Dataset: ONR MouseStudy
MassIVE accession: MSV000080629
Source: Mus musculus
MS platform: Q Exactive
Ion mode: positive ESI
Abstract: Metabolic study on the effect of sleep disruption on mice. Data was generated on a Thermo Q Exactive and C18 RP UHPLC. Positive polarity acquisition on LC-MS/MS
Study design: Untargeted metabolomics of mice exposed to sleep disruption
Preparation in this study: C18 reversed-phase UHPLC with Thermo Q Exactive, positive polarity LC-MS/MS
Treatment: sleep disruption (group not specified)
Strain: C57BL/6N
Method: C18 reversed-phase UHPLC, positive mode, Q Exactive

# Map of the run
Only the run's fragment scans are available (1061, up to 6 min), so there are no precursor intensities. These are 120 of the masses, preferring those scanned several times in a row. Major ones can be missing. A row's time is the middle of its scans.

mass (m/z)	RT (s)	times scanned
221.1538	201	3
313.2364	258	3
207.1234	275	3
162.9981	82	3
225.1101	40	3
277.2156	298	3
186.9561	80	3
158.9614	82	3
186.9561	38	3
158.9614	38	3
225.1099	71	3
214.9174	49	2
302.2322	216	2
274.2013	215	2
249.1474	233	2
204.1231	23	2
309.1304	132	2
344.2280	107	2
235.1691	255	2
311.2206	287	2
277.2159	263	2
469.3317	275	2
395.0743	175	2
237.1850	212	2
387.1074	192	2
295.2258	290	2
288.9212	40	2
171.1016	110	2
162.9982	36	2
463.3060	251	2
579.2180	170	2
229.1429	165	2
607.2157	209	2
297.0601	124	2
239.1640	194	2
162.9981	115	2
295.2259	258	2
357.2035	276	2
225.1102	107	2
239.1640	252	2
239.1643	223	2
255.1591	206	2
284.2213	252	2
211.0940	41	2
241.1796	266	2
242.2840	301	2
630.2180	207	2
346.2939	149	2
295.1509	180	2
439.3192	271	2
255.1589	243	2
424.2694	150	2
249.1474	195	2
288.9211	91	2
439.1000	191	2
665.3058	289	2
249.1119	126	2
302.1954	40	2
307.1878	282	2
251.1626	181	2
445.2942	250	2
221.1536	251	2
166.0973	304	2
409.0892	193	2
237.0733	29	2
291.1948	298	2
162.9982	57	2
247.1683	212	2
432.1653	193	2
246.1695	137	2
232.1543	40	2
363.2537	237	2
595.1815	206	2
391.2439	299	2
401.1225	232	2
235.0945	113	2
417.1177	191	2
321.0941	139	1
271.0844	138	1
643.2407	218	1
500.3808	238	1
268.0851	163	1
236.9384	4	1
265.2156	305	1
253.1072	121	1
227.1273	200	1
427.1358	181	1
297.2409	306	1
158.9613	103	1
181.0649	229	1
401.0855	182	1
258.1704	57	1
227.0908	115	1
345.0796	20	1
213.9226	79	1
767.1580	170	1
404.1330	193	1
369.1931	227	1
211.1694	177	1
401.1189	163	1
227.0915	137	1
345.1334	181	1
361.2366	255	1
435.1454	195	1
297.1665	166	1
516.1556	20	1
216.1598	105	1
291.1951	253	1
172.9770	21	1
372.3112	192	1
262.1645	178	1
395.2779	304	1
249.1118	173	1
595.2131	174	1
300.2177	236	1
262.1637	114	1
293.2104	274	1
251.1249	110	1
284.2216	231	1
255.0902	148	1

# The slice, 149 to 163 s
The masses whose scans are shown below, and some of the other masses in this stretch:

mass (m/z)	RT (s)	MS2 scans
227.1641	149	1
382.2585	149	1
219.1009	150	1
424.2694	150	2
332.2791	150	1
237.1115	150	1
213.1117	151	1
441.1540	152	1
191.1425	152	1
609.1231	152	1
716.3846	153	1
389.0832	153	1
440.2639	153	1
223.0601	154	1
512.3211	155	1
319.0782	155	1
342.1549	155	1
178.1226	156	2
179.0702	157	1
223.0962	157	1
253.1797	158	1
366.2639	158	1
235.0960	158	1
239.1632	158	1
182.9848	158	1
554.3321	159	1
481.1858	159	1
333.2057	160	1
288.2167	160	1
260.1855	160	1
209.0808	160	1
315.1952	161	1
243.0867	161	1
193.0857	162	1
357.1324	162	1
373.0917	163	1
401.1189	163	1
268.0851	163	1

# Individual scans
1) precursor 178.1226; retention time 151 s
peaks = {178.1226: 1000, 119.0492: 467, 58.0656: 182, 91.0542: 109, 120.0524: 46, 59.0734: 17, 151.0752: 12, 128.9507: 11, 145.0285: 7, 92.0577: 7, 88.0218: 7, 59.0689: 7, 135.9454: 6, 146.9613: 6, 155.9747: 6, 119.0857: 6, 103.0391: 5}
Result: Composition C11H16NO+; not identified further. Class: Benzene and substituted derivatives.
Candidates for C11H16NO [M]+, with the chance of each: 18% (3-formylphenyl)methyl-trimethylazanium, C[N+](C)(C)Cc1cccc(C=O)c1 | 18% (2-formylphenyl)methyl-trimethylazanium, C[N+](C)(C)Cc1ccccc1C=O | 16% trimethyl(phenacyl)azanium, C[N+](C)(C)CC(=O)c1ccccc1 | 4% (4-formylphenyl)methyl-trimethylazanium, C[N+](C)(C)Cc1ccc(C=O)cc1 | 44% none of these
Peak assignments: m/z 178.1226 C11H16NO+ (precursor) | m/z 119.0492 C8H7O+ (loss of C3H9N) | m/z 91.0542 C7H7+ (loss of C4H9NO) | m/z 58.0656 C3H8N+ (loss of C8H8O)

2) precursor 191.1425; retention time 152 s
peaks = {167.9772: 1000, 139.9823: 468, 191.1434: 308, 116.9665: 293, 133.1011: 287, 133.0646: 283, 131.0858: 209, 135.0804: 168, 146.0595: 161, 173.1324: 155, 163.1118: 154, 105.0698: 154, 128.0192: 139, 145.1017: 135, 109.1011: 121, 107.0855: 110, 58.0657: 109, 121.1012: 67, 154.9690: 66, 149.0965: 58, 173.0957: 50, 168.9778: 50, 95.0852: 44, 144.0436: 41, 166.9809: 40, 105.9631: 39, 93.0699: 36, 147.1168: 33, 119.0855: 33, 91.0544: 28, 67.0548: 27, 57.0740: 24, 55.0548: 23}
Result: Composition C13H19O+; not identified further.

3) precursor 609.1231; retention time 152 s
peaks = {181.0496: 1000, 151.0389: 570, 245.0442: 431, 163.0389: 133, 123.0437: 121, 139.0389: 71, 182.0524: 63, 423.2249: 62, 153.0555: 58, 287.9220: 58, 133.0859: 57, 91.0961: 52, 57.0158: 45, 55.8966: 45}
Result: Best ion formula, uncertain: C30H25O14+.
Peak assignments: m/z 245.0442 C13H9O5+ | m/z 181.0496 C9H9O4+ | m/z 163.0389 C9H7O3+ | m/z 153.0555 C8H9O3+ | m/z 151.0389 C8H7O3+ | m/z 139.0389 C7H7O3+ | m/z 133.0859 C6H13O3+ | m/z 123.0437 C7H7O2+

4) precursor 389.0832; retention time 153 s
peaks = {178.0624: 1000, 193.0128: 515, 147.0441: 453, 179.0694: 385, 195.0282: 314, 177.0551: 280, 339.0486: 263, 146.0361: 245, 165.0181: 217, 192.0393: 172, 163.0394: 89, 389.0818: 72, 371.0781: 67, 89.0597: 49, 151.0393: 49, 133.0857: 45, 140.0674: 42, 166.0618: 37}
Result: C19H17O9+; most likely C19H16O9 as [M+H]+. No structure assigned. Class: Coumarinolignans.
Peak assignments: m/z 371.0781 C19H15O8+ (loss of H2O) | m/z 339.0486 C18H11O7+ | m/z 195.0282 C9H7O5+ (loss of C10H10O4) | m/z 193.0128 C9H5O5+ (loss of C10H12O4) | m/z 179.0694 C10H11O3+ | m/z 178.0624 C10H10O3+• | m/z 177.0551 C10H9O3+ | m/z 165.0181 C8H5O4+ | m/z 163.0394 C9H7O3+ | m/z 151.0393 C8H7O3+ | m/z 147.0441 C9H7O2+ | m/z 146.0361 C9H6O2+• | m/z 89.0597 C4H9O2+

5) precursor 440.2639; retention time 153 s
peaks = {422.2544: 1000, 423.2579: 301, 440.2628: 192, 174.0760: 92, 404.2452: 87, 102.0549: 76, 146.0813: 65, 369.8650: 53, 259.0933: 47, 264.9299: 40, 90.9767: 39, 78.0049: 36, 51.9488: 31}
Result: Mass differences fit H2O to 422.2544. Small ions: 146.0813 C6H12NO3+, 102.0549 C4H8NO2+. Formula: undetermined. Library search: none.

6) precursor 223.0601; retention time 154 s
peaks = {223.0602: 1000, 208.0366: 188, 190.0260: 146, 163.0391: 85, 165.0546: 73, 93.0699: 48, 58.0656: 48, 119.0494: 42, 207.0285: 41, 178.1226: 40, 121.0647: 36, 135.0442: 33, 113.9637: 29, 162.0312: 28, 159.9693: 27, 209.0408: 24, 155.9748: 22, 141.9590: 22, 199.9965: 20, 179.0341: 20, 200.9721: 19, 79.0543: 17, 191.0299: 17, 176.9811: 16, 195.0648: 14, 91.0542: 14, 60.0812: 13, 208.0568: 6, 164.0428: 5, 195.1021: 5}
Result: Tentatively Isofraxidin, COc1cc2ccc(=O)oc2c(OC)c1O or a related isomer (C11H10O5, [M+H]+).
Peak assignments: m/z 223.0602 C11H11O5+ (precursor) | m/z 208.0366 C10H8O5+• | m/z 207.0285 C10H7O5+ (loss of CH4) | m/z 195.0648 C10H11O4+ (loss of CO) | m/z 190.0260 C10H6O4+• | m/z 179.0341 C9H7O4+ (loss of C2H4O) | m/z 165.0546 C9H9O3+ (loss of C2H2O2) | m/z 163.0391 C9H7O3+ (loss of C2H4O2) | m/z 162.0312 C9H6O3+• | m/z 135.0442 C8H7O2+ (loss of C3H4O3) | m/z 121.0647 C8H9O+ (loss of C3H2O4) | m/z 119.0494 C8H7O+ (loss of C3H4O4) | m/z 93.0699 C7H9+ (loss of C4H2O5) | m/z 91.0542 C7H7+ (loss of C4H4O5) | m/z 79.0543 C6H7+ (loss of C5H4O5)

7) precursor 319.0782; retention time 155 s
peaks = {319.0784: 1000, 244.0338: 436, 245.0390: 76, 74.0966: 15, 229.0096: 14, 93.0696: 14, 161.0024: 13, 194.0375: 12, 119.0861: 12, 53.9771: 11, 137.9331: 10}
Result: Formula candidates: C17H13F2O4+ 0.37. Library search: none.

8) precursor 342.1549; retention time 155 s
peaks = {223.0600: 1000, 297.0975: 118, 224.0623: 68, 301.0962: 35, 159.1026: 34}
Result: Mass differences fit C2H7N to 297.0975. Formula candidates: C16H24NO7+ 0.57. If C16H24NO7+: assigned ions: 297.0975 C14H17O7+, 223.0600 C11H11O5+. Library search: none.

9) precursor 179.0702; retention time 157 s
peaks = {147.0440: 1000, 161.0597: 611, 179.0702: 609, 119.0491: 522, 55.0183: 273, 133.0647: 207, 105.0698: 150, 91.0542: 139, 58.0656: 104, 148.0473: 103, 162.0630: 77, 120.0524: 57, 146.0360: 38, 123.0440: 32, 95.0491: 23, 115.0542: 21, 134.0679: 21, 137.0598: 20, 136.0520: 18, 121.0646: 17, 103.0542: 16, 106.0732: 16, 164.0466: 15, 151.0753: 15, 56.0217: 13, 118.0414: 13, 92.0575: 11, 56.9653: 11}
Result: Neutral formula C10H10O3 ([M+H]+); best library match Coniferyl aldehyde, SMILES COc1cc(C=CC=O)ccc1O. A positional isomer or stereoisomer could give the same spectrum. Class: Benzenoids / Phenols.
Peak assignments: m/z 179.0702 C10H11O3+ (precursor) | m/z 161.0597 C10H9O2+ (loss of H2O) | m/z 151.0753 C9H11O2+ (loss of CO) | m/z 147.0440 C9H7O2+ coumaroyl acylium | m/z 137.0598 C8H9O2+ (loss of C2H2O) | m/z 133.0647 C9H9O+ (loss of CH2O2) | m/z 123.0440 C7H7O2+ (loss of C3H4O) | m/z 119.0491 C8H7O+ (loss of C2H4O2) | m/z 115.0542 C9H7+ (loss of CH2O2 + H2O) | m/z 105.0698 C8H9+ (loss of C2H2O3) | m/z 103.0542 C8H7+ (loss of C2H4O3) | m/z 95.0491 C6H7O+ (loss of C4H4O2) | m/z 91.0542 C7H7+ benzyl/tropylium | m/z 55.0183 C3H3O+ (loss of C7H8O2)

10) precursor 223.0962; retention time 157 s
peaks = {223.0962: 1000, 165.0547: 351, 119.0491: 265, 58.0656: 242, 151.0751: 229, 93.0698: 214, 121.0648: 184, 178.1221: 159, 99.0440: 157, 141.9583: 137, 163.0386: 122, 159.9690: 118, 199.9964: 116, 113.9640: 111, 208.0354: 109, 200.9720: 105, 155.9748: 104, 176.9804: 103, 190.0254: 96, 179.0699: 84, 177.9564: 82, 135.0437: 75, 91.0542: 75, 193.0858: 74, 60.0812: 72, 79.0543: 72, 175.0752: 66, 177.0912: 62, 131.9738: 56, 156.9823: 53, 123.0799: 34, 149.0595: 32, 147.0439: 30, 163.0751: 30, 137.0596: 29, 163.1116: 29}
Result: C12H15O4+; most likely C12H14O4 as [M+H]+. No structure assigned. A better scan would help confirm this.
Peak assignments: m/z 223.0962 C12H15O4+ (precursor) | m/z 193.0858 C11H13O3+ (loss of CH2O) | m/z 179.0699 C10H11O3+ (loss of C2H4O) | m/z 177.0912 C11H13O2+ (loss of CH2O2) | m/z 175.0752 C11H11O2+ (loss of CH4O2) | m/z 165.0547 C9H9O3+ (loss of C3H6O) | m/z 163.0751 C10H11O2+ (loss of C2H4O2) | m/z 163.0386 C9H7O3+ (loss of C3H8O) | m/z 151.0751 C9H11O2+ (loss of C3H4O2) | m/z 149.0595 C9H9O2+ (loss of C3H6O2) | m/z 147.0439 C9H7O2+ (loss of C3H8O2) | m/z 137.0596 C8H9O2+ (loss of C4H6O2) | m/z 135.0437 C8H7O2+ (loss of C4H8O2) | m/z 123.0799 C8H11O+ (loss of C4H4O3) | m/z 121.0648 C8H9O+ (loss of C4H6O3) | m/z 119.0491 C8H7O+ (loss of C4H8O3) | m/z 99.0440 C5H7O2+ (loss of C7H8O2) | m/z 93.0698 C7H9+ (loss of C5H6O4) | m/z 91.0542 C7H7+ (loss of C5H8O4) | m/z 79.0543 C6H7+ (loss of C6H8O4)

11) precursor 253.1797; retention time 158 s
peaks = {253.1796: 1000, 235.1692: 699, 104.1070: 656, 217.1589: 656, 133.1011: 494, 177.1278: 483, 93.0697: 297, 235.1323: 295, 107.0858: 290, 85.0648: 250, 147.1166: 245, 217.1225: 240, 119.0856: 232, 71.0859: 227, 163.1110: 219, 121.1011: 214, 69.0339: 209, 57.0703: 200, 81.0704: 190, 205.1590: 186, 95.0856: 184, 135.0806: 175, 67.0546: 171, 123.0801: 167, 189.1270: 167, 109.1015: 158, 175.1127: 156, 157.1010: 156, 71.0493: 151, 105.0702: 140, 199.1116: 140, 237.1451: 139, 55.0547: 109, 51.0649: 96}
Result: C15H25O3+; most likely C15H24O3 as [M+H]+. No structure assigned.
Peak assignments: m/z 253.1796 C15H25O3+ (precursor) | m/z 235.1692 C15H23O2+ (loss of H2O) | m/z 217.1589 C15H21O+ (loss of 2 H2O) | m/z 205.1590 C14H21O+ (loss of CH4O2) | m/z 189.1270 C13H17O+ | m/z 177.1278 C12H17O+ (loss of C3H8O2) | m/z 175.1127 C12H15O+ | m/z 163.1110 C11H15O+ (loss of C4H10O2) | m/z 157.1010 C12H13+ | m/z 147.1166 C11H15+ (loss of C4H10O3) | m/z 135.0806 C9H11O+ (loss of C6H14O2) | m/z 133.1011 C10H13+ (loss of C5H12O3) | m/z 123.0801 C8H11O+ (loss of C7H14O2) | m/z 121.1011 C9H13+ (loss of C6H12O3) | m/z 119.0856 C9H11+ (loss of C6H14O3) | m/z 109.1015 C8H13+ (loss of C7H12O3) | m/z 107.0858 C8H11+ (loss of C7H14O3) | m/z 105.0702 C8H9+ (loss of C7H16O3) | m/z 95.0856 C7H11+ (loss of C8H14O3) | m/z 93.0697 C7H9+ (loss of C8H16O3) | m/z 85.0648 C5H9O+ (loss of C10H16O2) | m/z 81.0704 C6H9+ (loss of C9H16O3) | m/z 71.0859 C5H11+ (loss of C10H14O3) | m/z 71.0493 C4H7O+ (loss of C11H18O2) | m/z 69.0339 C4H5O+ (loss of C11H20O2) | m/z 67.0546 C5H7+ (loss of C10H18O3) | m/z 57.0703 C4H9+ (loss of C11H16O3) | m/z 55.0547 C4H7+ (loss of C11H18O3)

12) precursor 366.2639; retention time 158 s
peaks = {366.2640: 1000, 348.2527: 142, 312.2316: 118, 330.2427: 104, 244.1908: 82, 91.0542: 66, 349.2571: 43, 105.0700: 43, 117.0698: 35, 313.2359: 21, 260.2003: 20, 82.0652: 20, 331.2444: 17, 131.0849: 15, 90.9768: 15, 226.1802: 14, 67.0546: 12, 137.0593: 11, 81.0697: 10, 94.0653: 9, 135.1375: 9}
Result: Composition C21H36NO4+; not identified further.
Peak assignments: m/z 366.2640 C21H36NO4+ (precursor) | m/z 348.2527 C21H34NO3+ (loss of H2O) | m/z 330.2427 C21H32NO2+ (loss of 2 H2O) | m/z 312.2316 C21H30NO+ (loss of 3 H2O) | m/z 260.2003 C17H26NO+ (loss of C4H10O3) | m/z 244.1908 C13H26NO3+ (loss of C8H10O) | m/z 226.1802 C13H24NO2+ (loss of C8H12O2) | m/z 137.0593 C8H9O2+ | m/z 131.0849 C10H11+ | m/z 117.0698 C9H9+ | m/z 105.0700 C8H9+ | m/z 94.0653 C6H8N+ | m/z 91.0542 C7H7+ | m/z 82.0652 C5H8N+ | m/z 81.0697 C6H9+ | m/z 67.0546 C5H7+

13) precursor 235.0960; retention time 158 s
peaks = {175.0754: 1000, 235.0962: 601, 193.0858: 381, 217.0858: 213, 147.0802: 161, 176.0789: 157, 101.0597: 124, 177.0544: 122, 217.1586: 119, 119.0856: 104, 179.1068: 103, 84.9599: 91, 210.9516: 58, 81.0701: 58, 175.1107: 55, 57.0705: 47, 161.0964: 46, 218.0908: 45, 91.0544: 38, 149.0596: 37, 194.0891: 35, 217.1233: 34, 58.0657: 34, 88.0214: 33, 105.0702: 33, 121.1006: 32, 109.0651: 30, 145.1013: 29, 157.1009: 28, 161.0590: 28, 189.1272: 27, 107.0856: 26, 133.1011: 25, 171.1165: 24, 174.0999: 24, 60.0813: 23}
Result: Composition C13H15O4+; not identified further.
Peak assignments: m/z 235.0962 C13H15O4+ (precursor) | m/z 217.0858 C13H13O3+ (loss of H2O) | m/z 193.0858 C11H13O3+ (loss of C2H2O) | m/z 179.1068 C11H15O2+ (loss of C2O2) | m/z 177.0544 C10H9O3+ (loss of C3H6O) | m/z 175.0754 C11H11O2+ (loss of C2H4O2) | m/z 161.0964 C11H13O+ (loss of C2H2O3) | m/z 147.0802 C10H11O+ (loss of C3H4O3) | m/z 119.0856 C9H11+ (loss of C4H4O4) | m/z 101.0597 C5H9O2+ (loss of C8H6O2) | m/z 81.0701 C6H9+ (loss of C7H6O4) | m/z 57.0705 C4H9+ (loss of C9H6O4)

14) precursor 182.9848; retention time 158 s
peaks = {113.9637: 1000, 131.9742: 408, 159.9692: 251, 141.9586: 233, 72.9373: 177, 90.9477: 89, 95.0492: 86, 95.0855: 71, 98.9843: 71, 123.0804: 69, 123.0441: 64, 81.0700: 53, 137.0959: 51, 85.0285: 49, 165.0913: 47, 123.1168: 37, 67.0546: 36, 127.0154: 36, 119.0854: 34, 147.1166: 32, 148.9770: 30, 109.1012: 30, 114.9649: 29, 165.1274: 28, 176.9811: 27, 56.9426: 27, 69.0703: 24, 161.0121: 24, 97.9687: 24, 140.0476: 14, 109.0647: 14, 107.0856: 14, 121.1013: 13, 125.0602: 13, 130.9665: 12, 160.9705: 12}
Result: Reads as inorganic or metal-containing ion.

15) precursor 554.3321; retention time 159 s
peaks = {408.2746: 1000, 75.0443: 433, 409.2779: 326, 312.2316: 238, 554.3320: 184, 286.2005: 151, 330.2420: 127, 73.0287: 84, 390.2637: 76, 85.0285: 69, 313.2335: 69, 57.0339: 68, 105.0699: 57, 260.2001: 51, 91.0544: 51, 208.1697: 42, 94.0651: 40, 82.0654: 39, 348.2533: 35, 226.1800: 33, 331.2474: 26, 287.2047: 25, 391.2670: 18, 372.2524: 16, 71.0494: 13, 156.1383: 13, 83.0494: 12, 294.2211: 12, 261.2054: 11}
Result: C29H48NO9+; most likely C29H47NO9 as [M+H]+. No structure assigned.
Peak assignments: m/z 554.3320 C29H48NO9+ (precursor) | m/z 408.2746 C23H38NO5+ (loss of C6H10O4) | m/z 390.2637 C23H36NO4+ (loss of C6H12O5) | m/z 330.2420 C21H32NO2+ | m/z 312.2316 C21H30NO+ | m/z 286.2005 C15H28NO4+ | m/z 260.2001 C17H26NO+ | m/z 208.1697 C13H22NO+ | m/z 105.0699 C8H9+ | m/z 91.0544 C7H7+ | m/z 85.0285 C4H5O2+ | m/z 75.0443 C3H7O2+ | m/z 73.0287 C3H5O2+ | m/z 57.0339 C3H5O+

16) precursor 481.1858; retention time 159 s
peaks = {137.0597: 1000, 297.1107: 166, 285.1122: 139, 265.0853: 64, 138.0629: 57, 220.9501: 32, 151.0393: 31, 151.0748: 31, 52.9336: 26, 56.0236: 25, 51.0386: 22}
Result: Best ion formula, uncertain: C27H29O8+.
Peak assignments: m/z 297.1107 C18H17O4+ (loss of C9H12O4) | m/z 285.1122 C17H17O4+ (loss of C10H12O4) | m/z 265.0853 C17H13O3+ | m/z 137.0597 C8H9O2+

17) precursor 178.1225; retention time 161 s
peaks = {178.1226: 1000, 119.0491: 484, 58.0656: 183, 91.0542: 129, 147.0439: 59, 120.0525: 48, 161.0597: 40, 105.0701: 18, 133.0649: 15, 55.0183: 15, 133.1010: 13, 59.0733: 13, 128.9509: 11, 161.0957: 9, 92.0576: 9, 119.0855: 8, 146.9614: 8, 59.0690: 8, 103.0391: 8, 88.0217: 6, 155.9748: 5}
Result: Composition C11H16NO+; not identified further.
Candidates for C11H16NO [M]+, with the chance of each: 34% (3-formylphenyl)methyl-trimethylazanium, C[N+](C)(C)Cc1cccc(C=O)c1 | 27% (2-formylphenyl)methyl-trimethylazanium, C[N+](C)(C)Cc1ccccc1C=O | 16% trimethyl(phenacyl)azanium, C[N+](C)(C)CC(=O)c1ccccc1 | 4% (4-formylphenyl)methyl-trimethylazanium, C[N+](C)(C)Cc1ccc(C=O)cc1 | 19% none of these
Peak assignments: m/z 178.1226 C11H16NO+ (precursor) | m/z 119.0491 C8H7O+ (loss of C3H9N) | m/z 91.0542 C7H7+ (loss of C4H9NO) | m/z 58.0656 C3H8N+ (loss of C8H8O)

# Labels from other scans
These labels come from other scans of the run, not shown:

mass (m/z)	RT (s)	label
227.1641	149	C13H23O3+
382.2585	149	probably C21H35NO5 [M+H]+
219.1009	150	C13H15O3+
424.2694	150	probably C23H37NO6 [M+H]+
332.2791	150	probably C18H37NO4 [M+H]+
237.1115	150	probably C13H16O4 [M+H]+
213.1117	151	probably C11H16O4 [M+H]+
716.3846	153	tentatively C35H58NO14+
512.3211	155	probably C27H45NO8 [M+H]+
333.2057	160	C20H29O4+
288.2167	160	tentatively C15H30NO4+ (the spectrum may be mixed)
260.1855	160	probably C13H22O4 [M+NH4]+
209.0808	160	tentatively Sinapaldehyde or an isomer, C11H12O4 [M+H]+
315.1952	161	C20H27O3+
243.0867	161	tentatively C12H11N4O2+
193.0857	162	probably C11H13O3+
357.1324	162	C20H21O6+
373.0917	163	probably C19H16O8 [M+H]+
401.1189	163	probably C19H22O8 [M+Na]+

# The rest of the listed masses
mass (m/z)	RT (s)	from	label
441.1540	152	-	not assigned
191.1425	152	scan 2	probably C13H19O+
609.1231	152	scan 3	tentatively C30H25O14+
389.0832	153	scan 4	probably C19H16O9 [M+H]+
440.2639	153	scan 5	not assigned
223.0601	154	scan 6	tentatively Isofraxidin or an isomer, C11H10O5 [M+H]+
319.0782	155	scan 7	not assigned
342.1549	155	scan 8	not assigned
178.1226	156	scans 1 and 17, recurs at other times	C11H16NO+ (perhaps background, or a peak's tail)
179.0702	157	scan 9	putatively Coniferyl aldehyde, C10H10O3 [M+H]+
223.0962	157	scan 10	probably C12H14O4 [M+H]+
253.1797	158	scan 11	probably C15H24O3 [M+H]+
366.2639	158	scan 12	C21H36NO4+
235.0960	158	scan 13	C13H15O4+
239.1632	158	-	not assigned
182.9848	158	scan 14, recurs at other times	probably an inorganic or metal-containing ion (perhaps background, or a peak's tail)
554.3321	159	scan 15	probably C29H47NO9 [M+H]+
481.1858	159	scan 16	tentatively C27H29O8+
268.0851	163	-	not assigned